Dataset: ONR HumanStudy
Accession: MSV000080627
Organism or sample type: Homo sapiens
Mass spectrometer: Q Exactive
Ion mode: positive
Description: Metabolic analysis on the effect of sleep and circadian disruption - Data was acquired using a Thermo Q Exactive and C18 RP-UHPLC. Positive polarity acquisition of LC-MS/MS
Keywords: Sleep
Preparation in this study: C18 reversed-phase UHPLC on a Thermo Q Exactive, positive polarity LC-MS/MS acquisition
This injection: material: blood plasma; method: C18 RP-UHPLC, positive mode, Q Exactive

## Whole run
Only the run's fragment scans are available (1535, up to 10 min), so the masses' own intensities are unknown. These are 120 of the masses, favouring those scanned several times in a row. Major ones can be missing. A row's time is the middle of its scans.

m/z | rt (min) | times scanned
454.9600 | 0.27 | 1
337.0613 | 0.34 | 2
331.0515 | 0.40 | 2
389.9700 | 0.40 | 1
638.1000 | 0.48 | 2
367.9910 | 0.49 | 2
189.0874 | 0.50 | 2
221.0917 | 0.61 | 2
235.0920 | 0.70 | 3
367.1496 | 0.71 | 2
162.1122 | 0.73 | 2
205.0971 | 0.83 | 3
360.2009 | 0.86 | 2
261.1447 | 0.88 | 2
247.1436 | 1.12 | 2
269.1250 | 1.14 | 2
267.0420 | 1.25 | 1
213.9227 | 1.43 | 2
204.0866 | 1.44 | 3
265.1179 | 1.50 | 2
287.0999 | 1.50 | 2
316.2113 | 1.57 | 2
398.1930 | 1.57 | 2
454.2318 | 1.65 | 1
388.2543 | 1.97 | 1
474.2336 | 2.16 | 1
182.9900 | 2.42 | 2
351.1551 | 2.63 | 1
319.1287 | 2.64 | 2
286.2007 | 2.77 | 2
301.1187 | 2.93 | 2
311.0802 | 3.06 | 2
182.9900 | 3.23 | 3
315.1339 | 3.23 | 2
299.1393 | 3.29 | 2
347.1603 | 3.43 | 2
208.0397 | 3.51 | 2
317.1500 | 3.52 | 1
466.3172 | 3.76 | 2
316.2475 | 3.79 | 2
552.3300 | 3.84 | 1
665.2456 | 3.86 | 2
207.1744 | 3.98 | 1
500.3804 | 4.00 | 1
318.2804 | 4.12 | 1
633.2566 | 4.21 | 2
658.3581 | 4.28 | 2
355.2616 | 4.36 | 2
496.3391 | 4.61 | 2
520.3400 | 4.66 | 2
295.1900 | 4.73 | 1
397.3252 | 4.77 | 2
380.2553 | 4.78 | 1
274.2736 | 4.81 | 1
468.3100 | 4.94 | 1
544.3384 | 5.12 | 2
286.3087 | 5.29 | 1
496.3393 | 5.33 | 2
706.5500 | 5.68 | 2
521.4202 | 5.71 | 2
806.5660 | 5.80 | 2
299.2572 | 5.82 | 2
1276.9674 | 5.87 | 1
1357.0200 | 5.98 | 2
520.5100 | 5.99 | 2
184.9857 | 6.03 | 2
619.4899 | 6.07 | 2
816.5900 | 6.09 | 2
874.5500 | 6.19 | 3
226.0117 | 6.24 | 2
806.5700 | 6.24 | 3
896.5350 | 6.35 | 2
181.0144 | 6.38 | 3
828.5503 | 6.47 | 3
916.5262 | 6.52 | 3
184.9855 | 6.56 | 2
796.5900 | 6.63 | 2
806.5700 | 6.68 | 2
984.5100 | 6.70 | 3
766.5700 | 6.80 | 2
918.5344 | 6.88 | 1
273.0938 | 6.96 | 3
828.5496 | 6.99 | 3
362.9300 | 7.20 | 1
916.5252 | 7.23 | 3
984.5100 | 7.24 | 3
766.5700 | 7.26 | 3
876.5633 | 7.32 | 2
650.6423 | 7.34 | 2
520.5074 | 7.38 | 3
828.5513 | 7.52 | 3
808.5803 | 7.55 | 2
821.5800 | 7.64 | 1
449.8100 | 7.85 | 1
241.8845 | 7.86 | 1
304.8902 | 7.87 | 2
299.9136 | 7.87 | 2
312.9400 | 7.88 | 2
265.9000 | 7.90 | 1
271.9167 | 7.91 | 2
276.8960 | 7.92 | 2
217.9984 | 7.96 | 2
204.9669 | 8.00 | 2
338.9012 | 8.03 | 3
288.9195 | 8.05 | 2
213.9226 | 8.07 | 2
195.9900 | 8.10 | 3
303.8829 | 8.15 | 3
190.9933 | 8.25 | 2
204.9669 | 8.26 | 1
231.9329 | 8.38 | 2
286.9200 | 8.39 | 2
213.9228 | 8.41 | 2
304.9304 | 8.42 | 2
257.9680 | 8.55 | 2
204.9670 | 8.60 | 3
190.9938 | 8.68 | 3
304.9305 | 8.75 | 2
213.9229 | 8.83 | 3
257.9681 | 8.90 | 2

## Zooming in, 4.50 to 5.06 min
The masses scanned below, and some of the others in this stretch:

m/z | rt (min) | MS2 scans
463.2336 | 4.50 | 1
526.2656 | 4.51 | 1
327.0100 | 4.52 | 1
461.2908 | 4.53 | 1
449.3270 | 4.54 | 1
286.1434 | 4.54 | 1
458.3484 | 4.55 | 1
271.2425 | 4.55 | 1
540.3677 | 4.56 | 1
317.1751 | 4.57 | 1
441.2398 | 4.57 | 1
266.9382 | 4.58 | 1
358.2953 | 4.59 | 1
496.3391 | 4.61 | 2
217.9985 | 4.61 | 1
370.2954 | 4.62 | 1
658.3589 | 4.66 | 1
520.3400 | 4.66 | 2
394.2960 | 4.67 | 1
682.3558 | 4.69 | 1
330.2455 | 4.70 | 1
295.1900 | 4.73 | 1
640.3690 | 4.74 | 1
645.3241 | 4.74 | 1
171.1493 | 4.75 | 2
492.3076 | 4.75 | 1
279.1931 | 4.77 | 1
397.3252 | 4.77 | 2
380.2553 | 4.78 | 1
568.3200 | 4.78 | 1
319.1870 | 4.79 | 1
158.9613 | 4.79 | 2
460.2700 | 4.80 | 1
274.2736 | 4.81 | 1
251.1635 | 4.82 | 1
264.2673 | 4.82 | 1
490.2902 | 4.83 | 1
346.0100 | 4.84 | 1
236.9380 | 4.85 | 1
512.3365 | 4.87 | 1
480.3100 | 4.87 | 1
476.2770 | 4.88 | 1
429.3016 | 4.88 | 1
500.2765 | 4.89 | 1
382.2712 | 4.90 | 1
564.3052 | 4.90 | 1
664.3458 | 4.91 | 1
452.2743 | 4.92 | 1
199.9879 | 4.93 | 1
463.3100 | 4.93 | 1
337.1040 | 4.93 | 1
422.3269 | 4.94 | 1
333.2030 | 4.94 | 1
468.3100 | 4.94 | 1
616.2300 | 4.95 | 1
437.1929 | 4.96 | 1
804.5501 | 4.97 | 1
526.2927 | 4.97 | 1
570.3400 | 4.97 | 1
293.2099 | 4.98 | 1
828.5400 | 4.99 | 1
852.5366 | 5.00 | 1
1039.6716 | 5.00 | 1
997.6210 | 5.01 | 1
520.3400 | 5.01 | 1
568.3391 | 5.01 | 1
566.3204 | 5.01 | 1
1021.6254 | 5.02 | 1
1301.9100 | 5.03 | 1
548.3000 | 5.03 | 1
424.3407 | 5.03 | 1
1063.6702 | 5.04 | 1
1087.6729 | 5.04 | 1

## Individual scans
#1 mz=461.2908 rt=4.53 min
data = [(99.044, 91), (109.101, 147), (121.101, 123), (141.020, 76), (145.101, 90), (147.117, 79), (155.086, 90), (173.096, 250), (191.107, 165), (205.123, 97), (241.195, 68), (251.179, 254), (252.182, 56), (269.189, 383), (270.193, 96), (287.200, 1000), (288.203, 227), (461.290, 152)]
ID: C27H41O6+; most likely C27H40O6 as [M+H]+. No structure assigned. Estimated probability 0.93. Class: Steroids and steroid derivatives.

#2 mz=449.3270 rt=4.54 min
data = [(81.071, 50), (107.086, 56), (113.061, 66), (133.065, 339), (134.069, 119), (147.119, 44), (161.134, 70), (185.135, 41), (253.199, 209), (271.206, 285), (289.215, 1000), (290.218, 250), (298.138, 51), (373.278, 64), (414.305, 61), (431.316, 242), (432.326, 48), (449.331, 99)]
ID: Mass differences fit H2O to 431.316. Low-mass fragments fit 113.061 C6H9O2+, 107.086 C8H11+, 81.071 C6H9+. No formula scored well. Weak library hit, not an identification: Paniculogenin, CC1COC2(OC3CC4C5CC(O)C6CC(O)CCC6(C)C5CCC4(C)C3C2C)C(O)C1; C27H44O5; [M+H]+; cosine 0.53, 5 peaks.

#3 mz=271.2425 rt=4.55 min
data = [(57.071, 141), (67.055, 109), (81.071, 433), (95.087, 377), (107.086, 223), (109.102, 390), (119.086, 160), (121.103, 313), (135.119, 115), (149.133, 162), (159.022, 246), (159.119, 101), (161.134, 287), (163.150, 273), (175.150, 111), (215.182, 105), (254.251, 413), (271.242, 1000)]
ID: Ion formula C20H31+; adduct and structure open. Estimated probability 1.00.

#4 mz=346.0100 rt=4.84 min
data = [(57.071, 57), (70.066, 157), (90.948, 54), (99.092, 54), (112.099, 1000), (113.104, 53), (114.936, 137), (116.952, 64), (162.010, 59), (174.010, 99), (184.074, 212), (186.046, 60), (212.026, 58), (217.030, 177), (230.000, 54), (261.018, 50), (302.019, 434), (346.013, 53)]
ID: Mass differences fit CO2 to 302.019. Low-mass fragments fit 99.092 C5H11N2+, 70.066 C4H8N+, 57.071 C4H9+. Commonly read as 70.066 (proline immonium), though other structures fit. No formula scored well. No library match.

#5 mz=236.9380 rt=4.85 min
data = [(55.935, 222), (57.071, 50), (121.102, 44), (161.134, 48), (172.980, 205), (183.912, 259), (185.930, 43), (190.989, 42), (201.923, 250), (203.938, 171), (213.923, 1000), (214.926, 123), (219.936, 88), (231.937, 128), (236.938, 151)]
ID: Likely inorganic or metal-containing ion. Estimated probability 0.80.

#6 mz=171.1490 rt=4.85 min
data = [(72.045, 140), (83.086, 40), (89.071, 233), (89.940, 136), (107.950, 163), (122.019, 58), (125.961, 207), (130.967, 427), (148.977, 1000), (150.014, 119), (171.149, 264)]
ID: Peaks explained: 89.071 C3H9N2O+, 72.045 C3H6NO+. Ion formula probably C9H19N2O+. Much of the strong signal is not assigned to this ion.

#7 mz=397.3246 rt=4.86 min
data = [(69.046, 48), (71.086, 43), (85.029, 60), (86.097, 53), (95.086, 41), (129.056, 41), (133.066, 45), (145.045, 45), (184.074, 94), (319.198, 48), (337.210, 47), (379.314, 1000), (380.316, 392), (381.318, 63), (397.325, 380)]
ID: Mass differences fit H2O to 379.314. Low-mass fragments fit 86.097 C5H12N+, 85.029 C4H5O2+. No formula scored well. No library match.

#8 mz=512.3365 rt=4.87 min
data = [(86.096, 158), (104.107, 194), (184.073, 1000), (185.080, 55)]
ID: Tentatively the lipid LPC 16:0;O (C24H50NO8P, [M+H]+). This ion alone may not settle the call. Estimated probability 0.78.

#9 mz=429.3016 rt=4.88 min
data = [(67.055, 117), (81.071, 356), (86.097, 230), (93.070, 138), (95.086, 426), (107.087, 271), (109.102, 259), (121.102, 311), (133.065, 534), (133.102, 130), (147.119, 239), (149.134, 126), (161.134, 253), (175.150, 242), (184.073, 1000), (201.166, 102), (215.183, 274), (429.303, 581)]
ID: Low-mass fragments fit 109.102 C8H13+, 107.087 C8H11+, 95.086 C7H11+, 86.097 C5H12N+, 81.071 C6H9+. No formula scored well. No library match.

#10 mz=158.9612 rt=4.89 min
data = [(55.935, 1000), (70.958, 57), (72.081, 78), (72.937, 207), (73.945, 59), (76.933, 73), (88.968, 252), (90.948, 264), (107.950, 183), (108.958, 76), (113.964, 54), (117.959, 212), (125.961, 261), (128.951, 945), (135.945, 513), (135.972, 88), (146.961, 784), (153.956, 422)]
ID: Likely inorganic or metal-containing ion. Estimated probability 0.80.

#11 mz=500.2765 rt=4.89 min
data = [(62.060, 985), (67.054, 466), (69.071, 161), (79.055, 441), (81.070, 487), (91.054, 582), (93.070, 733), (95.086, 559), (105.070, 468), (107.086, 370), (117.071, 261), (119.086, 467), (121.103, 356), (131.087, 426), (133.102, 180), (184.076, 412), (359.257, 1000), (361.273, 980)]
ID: Mass differences fit C2H8NO4P to 359.257. Ion formula probably C25H43NO7P+. Estimated probability 0.65.

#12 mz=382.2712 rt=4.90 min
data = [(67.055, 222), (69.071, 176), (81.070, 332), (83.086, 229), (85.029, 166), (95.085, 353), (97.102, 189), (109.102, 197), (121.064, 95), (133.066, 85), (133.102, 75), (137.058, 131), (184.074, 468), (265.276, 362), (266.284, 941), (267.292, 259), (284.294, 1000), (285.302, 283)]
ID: Mass differences fit H3PO4 to 284.294. Tentatively the lipid SPBP 18:0;O2 (C18H40NO5P, [M+H]+). Estimated probability 0.64.

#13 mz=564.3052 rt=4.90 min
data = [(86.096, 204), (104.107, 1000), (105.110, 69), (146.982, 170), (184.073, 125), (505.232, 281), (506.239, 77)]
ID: Mass differences fit C3H9N to 505.232. Tentatively the lipid LPC 20:5 (C28H48NO7P, [M+Na]+). Estimated probability 0.66.

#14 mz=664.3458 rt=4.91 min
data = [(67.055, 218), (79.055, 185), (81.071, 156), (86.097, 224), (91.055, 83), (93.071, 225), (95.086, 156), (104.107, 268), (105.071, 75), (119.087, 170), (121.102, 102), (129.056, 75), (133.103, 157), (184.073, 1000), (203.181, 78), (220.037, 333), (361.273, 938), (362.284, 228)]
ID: C31H55NO12P+; most likely C31H54NO12P as [M+H]+. No structure assigned. Estimated probability 0.84. Class: Glycerophospholipids.
Chance of each structure for C31H54NO12P [M+H]+: CCCCCC=CCC=CCC=CCC=CCCCC(=O)OC(CO)COP(=O)(O)OCCNCC1(O)OCC(O)C(O)C1O (in silico) 15%; CCCCCC=CCC=CCC=CCC=CCCCC(=O)OCC(O)COP(=O)(O)OCCNCC1(O)OCC(O)C(O)C1O (in silico) 3%; other 82%

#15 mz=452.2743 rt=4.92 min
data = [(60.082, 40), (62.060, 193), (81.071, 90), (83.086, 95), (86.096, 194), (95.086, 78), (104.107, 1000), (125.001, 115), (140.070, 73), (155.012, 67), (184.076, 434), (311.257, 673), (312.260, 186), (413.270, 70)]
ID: Mass differences fit C2H8NO4P to 311.257. Ion formula probably C21H43NO7P+. This scan alone may not settle the call. Estimated probability 0.82.

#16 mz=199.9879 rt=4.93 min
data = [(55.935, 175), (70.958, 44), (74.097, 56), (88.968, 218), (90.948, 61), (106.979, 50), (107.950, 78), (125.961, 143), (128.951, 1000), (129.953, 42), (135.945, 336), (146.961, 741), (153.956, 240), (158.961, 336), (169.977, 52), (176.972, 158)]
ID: Likely inorganic or metal-containing ion. Estimated probability 0.80.

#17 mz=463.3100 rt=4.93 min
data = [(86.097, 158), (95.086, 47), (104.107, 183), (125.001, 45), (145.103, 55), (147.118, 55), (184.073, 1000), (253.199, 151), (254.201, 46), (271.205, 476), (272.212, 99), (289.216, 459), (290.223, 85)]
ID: Low-mass fragments fit 104.107 C5H14NO+, 86.097 C5H12N+. Commonly read as 104.107 (choline), though other structures fit. No formula scored well. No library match.

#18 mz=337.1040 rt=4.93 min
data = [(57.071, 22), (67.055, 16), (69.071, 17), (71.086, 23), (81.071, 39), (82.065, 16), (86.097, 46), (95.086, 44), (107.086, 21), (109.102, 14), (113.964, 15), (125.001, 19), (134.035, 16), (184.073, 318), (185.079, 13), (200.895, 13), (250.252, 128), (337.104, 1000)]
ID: Low-mass fragments fit 95.086 C7H11+, 86.097 C5H12N+, 81.071 C6H9+, 71.086 C5H11+, 57.071 C4H9+. No formula scored well. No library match.

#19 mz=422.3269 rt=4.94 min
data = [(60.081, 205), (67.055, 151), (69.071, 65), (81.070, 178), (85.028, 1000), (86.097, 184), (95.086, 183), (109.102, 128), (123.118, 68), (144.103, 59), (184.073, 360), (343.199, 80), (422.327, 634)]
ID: Low-mass fragments fit 95.086 C7H11+, 86.097 C5H12N+, 85.028 C4H5O2+, 81.070 C6H9+, 60.081 C3H10N+. Commonly read as 85.028 (the acylcarnitine marker), though other structures fit. No formula scored well. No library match.

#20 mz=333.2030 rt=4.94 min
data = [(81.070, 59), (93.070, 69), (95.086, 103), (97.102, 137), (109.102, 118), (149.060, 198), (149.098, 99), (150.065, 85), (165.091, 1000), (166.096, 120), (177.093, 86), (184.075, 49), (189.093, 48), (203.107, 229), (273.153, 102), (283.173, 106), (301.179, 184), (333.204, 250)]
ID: Ion formula probably C20H29O4+. This scan alone may not settle the call. Estimated probability 0.76.

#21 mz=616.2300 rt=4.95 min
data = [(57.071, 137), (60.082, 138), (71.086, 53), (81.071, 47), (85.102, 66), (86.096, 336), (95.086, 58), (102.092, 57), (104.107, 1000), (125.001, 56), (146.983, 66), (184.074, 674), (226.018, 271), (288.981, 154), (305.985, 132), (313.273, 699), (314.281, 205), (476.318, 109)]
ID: Low-mass fragments fit 104.107 C5H14NO+, 86.096 C5H12N+, 85.102 C6H13+, 60.082 C3H10N+, 57.071 C4H9+. Commonly read as 104.107 (choline), though other structures fit. No formula scored well. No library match.

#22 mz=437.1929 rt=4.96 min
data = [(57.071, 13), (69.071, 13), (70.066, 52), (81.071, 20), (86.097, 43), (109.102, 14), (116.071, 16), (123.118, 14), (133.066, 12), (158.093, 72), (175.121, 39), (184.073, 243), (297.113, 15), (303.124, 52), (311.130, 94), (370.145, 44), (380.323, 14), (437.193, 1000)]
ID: Low-mass fragments fit 116.071 C5H10NO2+, 109.102 C8H13+, 86.097 C5H12N+, 81.071 C6H9+, 70.066 C4H8N+. Commonly read as 70.066 (proline immonium), though other structures fit. No formula scored well. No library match.

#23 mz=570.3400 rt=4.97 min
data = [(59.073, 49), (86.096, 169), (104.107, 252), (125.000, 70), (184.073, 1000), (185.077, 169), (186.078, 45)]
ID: Low-mass fragments fit 104.107 C5H14NO+, 86.096 C5H12N+. Commonly read as 104.107 (choline), though other structures fit. No formula scored well. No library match.

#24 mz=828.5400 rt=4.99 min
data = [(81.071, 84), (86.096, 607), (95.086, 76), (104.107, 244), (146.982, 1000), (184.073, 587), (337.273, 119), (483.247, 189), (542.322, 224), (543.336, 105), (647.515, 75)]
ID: C44H79NO11P+; most likely C44H78NO11P as [M+H]+. No structure assigned. Estimated probability 0.80. Class: Glycerophospholipids. This scan alone may not settle the call.
Chance of each structure for C44H78NO11P [M+H]+: CCCCCC=CCC1C(=CC2OC2CCCC(=O)OC(COC(=O)CCCCCCCCCCCCCCC)COP(=O)([O-])OCC[N+](C)(C)C)C(=O)CC1O 33%; CCCCCCCCCCCCCCCC(=O)OCC(COP(=O)([O-])OCC[N+](C)(C)C)OC(=O)CCCC=CCC1OC1C=C1C(=O)CC(O)C1CCCCC 3%; CCCCCC=CCC1OC1C=C1C(=O)CC(O)C1CCCC(=O)OC(COC(=O)CCCCCCCCCCCCCCC)COP(=O)([O-])OCC[N+](C)(C)C 3%; other 61%

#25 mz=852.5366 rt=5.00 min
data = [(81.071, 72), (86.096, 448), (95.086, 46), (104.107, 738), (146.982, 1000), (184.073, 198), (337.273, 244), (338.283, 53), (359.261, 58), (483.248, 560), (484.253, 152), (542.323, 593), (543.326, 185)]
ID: Ion formula probably C44H80NNaO11P+. Estimated probability 0.78.

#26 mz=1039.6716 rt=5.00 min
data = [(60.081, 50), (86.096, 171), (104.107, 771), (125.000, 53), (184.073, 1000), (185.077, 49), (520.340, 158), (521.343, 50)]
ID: Ion formula probably C52H101N2O14P2+. Estimated probability 0.84. Class: Glycerophospholipids.

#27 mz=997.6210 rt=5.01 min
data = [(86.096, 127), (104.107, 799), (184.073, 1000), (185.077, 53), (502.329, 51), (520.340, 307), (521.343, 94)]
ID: Low-mass fragments fit 104.107 C5H14NO+, 86.096 C5H12N+. Commonly read as 104.107 (choline), though other structures fit. No formula scored well. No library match.

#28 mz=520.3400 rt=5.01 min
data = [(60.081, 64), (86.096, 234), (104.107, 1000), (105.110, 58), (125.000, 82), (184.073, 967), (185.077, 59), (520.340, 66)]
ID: Assigned ions: 184.073 C5H15NO4P+, 104.107 C5H14NO+, 86.096 C5H12N+. Lipid: LPC 18:2 (C26H50NO7P, [M+H]+).

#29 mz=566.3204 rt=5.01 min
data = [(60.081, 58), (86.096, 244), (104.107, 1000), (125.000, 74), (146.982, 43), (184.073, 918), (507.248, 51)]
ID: Assigned ions: 104.107 C5H14NO+, 86.096 C5H12N+, 60.081 C3H10N+. Ion formula C28H50NNaO7P+; adduct and structure open. Estimated probability 0.98. Class: Glycerophospholipids.

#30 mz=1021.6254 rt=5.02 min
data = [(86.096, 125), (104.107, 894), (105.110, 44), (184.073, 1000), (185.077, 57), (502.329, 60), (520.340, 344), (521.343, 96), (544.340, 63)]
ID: Low-mass fragments fit 104.107 C5H14NO+, 86.096 C5H12N+. Commonly read as 104.107 (choline), though other structures fit. No formula scored well. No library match.

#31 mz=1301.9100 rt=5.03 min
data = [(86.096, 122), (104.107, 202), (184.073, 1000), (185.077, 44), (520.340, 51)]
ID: Low-mass fragments fit 104.107 C5H14NO+, 86.096 C5H12N+. Commonly read as 104.107 (choline), though other structures fit. No formula scored well. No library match.

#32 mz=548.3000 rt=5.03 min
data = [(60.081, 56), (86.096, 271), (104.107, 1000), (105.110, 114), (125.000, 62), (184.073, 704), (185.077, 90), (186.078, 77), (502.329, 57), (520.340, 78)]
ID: Low-mass fragments fit 104.107 C5H14NO+, 86.096 C5H12N+, 60.081 C3H10N+. Commonly read as 104.107 (choline), though other structures fit. No formula scored well. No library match.

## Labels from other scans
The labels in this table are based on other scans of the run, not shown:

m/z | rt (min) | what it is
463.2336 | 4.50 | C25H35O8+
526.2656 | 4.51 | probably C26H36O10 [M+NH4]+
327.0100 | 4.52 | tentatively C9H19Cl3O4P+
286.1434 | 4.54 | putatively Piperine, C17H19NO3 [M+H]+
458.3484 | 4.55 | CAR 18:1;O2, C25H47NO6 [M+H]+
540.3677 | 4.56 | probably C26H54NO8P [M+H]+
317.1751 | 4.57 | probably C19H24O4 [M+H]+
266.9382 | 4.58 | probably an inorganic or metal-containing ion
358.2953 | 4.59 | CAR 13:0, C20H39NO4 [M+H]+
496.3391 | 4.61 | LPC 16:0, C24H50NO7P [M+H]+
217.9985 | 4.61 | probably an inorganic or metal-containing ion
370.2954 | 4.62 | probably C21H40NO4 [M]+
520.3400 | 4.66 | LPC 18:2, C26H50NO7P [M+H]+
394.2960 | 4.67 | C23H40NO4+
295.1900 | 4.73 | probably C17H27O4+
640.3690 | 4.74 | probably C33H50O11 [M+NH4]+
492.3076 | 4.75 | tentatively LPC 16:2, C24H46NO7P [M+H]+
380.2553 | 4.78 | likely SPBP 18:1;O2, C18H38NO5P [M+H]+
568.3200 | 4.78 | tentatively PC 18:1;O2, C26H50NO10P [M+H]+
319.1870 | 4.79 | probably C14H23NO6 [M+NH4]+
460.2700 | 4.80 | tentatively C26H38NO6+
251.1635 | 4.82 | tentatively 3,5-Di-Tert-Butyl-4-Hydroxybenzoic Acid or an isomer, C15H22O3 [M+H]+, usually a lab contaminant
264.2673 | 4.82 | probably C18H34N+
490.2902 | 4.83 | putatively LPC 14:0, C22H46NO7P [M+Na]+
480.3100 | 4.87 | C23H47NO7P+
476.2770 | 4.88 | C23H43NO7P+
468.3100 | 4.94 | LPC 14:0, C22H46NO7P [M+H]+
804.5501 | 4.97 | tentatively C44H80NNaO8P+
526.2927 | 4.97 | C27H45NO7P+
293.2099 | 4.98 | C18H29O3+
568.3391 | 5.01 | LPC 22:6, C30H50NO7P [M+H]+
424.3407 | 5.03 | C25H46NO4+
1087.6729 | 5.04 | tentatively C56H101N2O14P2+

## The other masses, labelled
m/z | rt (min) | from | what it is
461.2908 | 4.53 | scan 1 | probably C27H40O6 [M+H]+
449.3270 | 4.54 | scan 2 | unassigned
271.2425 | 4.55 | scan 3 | C20H31+
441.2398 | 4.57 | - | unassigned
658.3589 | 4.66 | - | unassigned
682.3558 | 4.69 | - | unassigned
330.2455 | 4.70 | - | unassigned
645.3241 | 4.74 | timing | probably [M+Na]+ of the molecule that gives 640.3690 (C33H50O11)
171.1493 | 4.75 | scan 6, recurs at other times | tentatively C9H19N2O+ (the spectrum may be mixed) (perhaps background, or a peak's tail)
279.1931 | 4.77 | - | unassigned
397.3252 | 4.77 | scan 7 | unassigned
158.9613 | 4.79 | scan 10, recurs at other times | probably an inorganic or metal-containing ion (perhaps background, or a peak's tail)
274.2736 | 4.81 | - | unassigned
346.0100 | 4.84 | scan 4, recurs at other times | unassigned (perhaps background, or a peak's tail)
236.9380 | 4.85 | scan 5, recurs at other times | probably an inorganic or metal-containing ion (perhaps background, or a peak's tail)
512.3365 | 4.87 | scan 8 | tentatively LPC 16:0;O, C24H50NO8P [M+H]+
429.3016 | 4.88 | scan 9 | unassigned
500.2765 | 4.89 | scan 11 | tentatively C25H43NO7P+
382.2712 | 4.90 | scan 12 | tentatively SPBP 18:0;O2, C18H40NO5P [M+H]+
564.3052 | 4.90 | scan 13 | tentatively LPC 20:5, C28H48NO7P [M+Na]+
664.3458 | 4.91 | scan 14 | probably C31H54NO12P [M+H]+
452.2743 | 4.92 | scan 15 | tentatively C21H43NO7P+
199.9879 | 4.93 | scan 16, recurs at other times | probably an inorganic or metal-containing ion (perhaps background, or a peak's tail)
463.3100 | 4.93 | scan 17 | unassigned
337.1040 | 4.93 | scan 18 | unassigned
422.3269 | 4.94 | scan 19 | unassigned
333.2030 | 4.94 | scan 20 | tentatively C20H29O4+
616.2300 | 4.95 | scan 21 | unassigned
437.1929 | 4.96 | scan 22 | unassigned
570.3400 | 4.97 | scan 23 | unassigned
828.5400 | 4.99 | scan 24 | probably C44H78NO11P [M+H]+
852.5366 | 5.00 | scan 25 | tentatively C44H80NNaO11P+
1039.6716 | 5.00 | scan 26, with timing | probably [2M+H]+ of the molecule that gives 520.3400 (LPC 18:2)
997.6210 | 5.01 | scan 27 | unassigned
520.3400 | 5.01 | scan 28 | LPC 18:2, C26H50NO7P [M+H]+
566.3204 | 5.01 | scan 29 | C28H50NNaO7P+
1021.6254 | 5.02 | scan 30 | unassigned
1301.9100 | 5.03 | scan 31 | unassigned
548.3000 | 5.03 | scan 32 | unassigned
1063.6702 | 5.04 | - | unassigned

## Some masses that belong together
- At 4.74 min, 2 masses probably come from one molecule, C33H50O11: 640.3690 [M+NH4]+ and 645.3241 [M+Na]+.
- At 5.01 min, 2 masses probably come from one molecule, LPC 18:2 (C26H50NO7P): 520.3400 [M+H]+ and 1039.6716 [2M+H]+.